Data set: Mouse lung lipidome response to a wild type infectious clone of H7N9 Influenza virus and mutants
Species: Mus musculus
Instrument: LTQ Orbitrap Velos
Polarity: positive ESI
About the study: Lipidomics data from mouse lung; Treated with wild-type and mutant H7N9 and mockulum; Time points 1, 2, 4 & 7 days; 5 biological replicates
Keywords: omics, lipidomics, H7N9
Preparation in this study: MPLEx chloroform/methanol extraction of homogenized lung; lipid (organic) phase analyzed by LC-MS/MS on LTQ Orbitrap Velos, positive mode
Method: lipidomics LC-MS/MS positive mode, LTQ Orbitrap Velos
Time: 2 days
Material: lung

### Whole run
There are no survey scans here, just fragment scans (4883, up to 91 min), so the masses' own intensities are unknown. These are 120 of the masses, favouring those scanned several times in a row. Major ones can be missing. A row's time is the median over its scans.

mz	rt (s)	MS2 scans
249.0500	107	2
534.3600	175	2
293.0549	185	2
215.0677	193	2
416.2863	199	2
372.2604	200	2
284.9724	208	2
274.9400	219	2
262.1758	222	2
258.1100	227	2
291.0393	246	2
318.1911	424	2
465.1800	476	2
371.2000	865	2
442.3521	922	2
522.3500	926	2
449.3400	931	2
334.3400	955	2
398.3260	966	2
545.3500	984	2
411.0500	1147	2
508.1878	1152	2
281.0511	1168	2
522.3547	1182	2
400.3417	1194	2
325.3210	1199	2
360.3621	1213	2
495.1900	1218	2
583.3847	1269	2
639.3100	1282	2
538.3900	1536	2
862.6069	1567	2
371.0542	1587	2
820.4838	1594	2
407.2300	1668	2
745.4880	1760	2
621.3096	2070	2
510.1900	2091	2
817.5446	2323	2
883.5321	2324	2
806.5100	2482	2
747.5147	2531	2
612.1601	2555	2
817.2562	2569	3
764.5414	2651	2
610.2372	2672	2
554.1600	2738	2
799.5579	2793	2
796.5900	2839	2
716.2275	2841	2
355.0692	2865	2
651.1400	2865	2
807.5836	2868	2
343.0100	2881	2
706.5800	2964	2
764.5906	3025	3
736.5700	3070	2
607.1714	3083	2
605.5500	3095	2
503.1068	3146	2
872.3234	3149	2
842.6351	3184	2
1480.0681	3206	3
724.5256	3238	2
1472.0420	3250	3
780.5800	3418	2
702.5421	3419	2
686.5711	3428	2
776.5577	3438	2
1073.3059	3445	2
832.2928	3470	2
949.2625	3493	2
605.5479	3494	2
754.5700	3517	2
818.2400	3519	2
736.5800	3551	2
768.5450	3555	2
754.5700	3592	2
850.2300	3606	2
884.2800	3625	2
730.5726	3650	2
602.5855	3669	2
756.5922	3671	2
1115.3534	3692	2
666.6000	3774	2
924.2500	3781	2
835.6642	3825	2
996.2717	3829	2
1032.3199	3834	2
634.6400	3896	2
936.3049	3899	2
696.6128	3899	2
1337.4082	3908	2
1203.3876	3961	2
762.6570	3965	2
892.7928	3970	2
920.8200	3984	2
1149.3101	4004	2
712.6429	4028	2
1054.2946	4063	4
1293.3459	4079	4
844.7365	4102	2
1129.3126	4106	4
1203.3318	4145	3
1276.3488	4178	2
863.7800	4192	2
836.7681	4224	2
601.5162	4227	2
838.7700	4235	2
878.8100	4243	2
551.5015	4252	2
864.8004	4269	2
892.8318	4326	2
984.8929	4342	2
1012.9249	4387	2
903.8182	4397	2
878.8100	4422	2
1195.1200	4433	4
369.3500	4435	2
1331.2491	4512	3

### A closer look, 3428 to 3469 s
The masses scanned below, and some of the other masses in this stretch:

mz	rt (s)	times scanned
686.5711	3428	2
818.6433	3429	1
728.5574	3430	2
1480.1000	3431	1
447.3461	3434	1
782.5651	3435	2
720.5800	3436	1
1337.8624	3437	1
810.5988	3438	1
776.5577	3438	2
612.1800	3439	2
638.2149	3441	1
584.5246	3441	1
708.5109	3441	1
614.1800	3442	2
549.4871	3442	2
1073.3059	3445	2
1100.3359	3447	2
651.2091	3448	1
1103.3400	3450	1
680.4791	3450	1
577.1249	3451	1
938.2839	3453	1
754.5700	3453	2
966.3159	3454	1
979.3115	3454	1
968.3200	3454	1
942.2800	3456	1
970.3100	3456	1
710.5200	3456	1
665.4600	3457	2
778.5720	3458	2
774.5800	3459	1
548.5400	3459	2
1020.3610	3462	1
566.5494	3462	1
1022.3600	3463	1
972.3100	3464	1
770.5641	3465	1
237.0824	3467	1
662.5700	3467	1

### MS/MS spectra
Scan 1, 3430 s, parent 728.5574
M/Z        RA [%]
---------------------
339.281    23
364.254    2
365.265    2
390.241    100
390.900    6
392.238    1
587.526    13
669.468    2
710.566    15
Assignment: C41H79NO7P+; most likely C41H78NO7P as [M+H]+. No structure assigned. Estimated probability 0.93. Likely class: Glycerophospholipids. This scan alone may not settle the call.

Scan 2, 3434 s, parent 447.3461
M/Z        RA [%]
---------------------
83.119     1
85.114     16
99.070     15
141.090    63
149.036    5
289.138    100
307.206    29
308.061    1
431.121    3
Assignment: Best ion formula, uncertain: C28H47O4+. This scan alone may not settle the call. Some main peaks are unassigned, so the spectrum may be mixed.

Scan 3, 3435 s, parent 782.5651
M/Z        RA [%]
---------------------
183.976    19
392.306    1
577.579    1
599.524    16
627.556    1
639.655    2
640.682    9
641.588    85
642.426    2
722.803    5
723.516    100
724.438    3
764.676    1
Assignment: A weak lead: PC 34:1, C42H82NO8P, [M+Na]+. Estimated probability 0.58.

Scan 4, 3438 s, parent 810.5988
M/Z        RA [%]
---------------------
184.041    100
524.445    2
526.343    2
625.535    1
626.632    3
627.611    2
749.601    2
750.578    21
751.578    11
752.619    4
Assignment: Mass differences fit C2H4O2 to 750.578. Best ion formula, uncertain: C46H85NO8P+. Some main peaks are unassigned, so the spectrum may be mixed.

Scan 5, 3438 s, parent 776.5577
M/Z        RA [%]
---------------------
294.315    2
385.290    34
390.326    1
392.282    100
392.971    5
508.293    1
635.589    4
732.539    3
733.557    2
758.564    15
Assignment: Composition C45H79NO7P+; not identified further. This scan alone may not settle the call.

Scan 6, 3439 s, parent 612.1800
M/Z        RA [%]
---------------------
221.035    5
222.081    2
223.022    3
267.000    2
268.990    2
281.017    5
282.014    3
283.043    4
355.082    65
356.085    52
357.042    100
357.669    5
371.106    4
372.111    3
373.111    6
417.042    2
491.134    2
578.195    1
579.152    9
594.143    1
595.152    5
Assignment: Likely siloxane background ion. This scan alone may not settle the call. Estimated probability 0.93.

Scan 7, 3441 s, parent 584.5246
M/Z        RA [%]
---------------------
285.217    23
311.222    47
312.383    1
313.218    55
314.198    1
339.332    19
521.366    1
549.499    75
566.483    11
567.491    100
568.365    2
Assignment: Best ion formula, uncertain: C35H70NO5+. This scan alone may not settle the call.

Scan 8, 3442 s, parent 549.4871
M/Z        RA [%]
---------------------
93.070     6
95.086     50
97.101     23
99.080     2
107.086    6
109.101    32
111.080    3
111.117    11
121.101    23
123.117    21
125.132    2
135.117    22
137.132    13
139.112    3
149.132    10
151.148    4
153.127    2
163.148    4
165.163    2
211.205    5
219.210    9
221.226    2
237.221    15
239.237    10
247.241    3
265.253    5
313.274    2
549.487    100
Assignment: Composition C35H65O4+; not identified further. Estimated probability 0.99. Likely class: Glycerolipids.

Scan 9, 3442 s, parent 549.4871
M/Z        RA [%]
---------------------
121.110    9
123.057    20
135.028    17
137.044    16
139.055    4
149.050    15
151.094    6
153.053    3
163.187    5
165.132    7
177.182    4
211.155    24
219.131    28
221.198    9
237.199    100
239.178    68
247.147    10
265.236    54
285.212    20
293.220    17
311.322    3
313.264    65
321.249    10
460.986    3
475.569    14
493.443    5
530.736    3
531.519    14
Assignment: Composition C35H65O4+; not identified further. This scan alone may not settle the call.

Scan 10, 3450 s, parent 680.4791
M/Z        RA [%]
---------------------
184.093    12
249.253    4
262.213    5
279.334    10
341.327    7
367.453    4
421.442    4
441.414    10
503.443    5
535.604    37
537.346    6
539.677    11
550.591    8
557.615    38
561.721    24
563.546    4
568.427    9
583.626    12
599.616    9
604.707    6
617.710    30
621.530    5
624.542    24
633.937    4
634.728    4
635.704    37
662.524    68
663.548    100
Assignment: Best ion formula, uncertain: C42H67NO4P+. This ion alone may not settle the call. Some main peaks are unassigned, so the spectrum may be mixed.

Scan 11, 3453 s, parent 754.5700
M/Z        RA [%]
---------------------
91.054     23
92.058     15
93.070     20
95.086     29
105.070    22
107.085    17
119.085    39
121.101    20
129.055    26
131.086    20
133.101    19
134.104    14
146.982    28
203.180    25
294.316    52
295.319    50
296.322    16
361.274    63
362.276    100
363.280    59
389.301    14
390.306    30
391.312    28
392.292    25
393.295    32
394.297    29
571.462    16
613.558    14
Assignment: Low-mass fragments fit 129.055 C6H9O3+, 119.085 C9H11+, 105.070 C8H9+, 95.086 C7H11+, 91.054 C7H7+. Possible markers: 91.054 (benzyl or tropylium).

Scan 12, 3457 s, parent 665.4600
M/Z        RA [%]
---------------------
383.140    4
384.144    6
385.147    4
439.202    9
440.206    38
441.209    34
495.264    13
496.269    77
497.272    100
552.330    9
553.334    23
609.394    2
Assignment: Best ion formula, uncertain: C42H64O4P+. What was isolated is the M+2 isotope of that ion.

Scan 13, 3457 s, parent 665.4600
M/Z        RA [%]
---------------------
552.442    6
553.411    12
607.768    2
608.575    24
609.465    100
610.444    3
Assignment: Best ion formula, uncertain: C42H64O4P+. What was isolated is the M+2 isotope of that ion.

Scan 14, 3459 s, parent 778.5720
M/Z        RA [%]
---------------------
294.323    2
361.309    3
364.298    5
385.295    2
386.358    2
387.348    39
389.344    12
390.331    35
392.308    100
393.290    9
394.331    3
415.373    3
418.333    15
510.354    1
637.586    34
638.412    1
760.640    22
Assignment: Best ion formula, uncertain: C45H81NO7P+. Estimated probability 0.90. Likely class: Glycerophospholipids. This scan alone may not settle the call.

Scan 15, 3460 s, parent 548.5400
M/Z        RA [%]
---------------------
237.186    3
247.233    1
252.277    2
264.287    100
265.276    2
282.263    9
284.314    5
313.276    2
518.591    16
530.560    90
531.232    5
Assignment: Composition C36H70NO2+; not identified further. This scan alone may not settle the call. Some main peaks are unassigned, so the spectrum may be mixed.

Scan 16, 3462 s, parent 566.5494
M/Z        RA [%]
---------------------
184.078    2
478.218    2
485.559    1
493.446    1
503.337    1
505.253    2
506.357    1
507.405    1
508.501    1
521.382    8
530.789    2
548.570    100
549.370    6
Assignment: Best ion formula, uncertain: C36H72NO3+. This scan alone may not settle the call. Some main peaks are unassigned, so the spectrum may be mixed.

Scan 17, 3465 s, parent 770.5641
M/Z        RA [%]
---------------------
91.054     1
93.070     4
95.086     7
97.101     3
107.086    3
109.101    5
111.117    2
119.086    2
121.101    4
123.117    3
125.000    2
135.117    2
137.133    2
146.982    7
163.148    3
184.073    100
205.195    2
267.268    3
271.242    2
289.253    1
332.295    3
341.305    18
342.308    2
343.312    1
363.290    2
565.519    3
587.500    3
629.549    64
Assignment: Best ion formula, uncertain: C43H81NO8P+. This scan alone may not settle the call. Estimated probability 0.76.

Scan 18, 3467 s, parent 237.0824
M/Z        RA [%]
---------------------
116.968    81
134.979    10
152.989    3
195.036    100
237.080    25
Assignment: Likely inorganic or metal-containing ion. Estimated probability 0.93.

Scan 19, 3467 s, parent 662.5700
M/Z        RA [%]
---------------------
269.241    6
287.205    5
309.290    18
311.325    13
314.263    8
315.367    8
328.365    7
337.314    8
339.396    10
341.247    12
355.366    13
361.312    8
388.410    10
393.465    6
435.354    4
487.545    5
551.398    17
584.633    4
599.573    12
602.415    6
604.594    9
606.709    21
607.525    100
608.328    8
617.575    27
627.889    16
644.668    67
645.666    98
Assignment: Best ion formula, uncertain: C41H76NO5+. This scan alone may not settle the call. Some main peaks are unassigned, so the spectrum may be mixed.

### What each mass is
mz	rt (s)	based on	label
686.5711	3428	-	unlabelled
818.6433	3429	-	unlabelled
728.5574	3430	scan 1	probably C41H78NO7P [M+H]+
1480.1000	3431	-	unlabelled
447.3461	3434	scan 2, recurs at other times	tentatively C28H47O4+ (the spectrum may be mixed) (perhaps background, or a peak's tail)
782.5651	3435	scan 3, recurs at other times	tentatively PC 34:1, C42H82NO8P [M+Na]+ (perhaps background, or a peak's tail)
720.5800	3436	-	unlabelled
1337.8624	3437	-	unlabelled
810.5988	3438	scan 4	tentatively C46H85NO8P+ (the spectrum may be mixed)
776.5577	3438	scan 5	probably C45H79NO7P+
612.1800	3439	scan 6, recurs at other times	probably a siloxane background ion (perhaps background, or a peak's tail)
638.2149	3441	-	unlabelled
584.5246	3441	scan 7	tentatively C35H70NO5+
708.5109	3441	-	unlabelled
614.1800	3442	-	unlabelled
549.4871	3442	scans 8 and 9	C35H65O4+
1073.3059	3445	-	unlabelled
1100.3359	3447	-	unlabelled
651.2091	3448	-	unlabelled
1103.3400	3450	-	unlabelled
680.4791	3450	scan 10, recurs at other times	tentatively C42H67NO4P+ (the spectrum may be mixed) (perhaps background, or a peak's tail)
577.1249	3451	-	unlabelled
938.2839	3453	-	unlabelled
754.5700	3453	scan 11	unlabelled
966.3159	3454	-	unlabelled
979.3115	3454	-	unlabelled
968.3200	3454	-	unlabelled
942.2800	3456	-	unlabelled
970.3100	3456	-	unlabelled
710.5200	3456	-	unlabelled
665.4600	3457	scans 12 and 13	perhaps an isotope peak of C42H64O4P+
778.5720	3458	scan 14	tentatively C45H81NO7P+
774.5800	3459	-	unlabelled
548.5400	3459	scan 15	probably C36H70NO2+ (the spectrum may be mixed)
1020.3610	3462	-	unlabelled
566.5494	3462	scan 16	tentatively C36H72NO3+ (the spectrum may be mixed)
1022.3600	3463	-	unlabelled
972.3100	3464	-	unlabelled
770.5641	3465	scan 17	tentatively C43H81NO8P+
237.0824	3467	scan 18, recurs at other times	probably an inorganic or metal-containing ion (perhaps background, or a peak's tail)
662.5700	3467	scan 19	tentatively C41H76NO5+ (the spectrum may be mixed)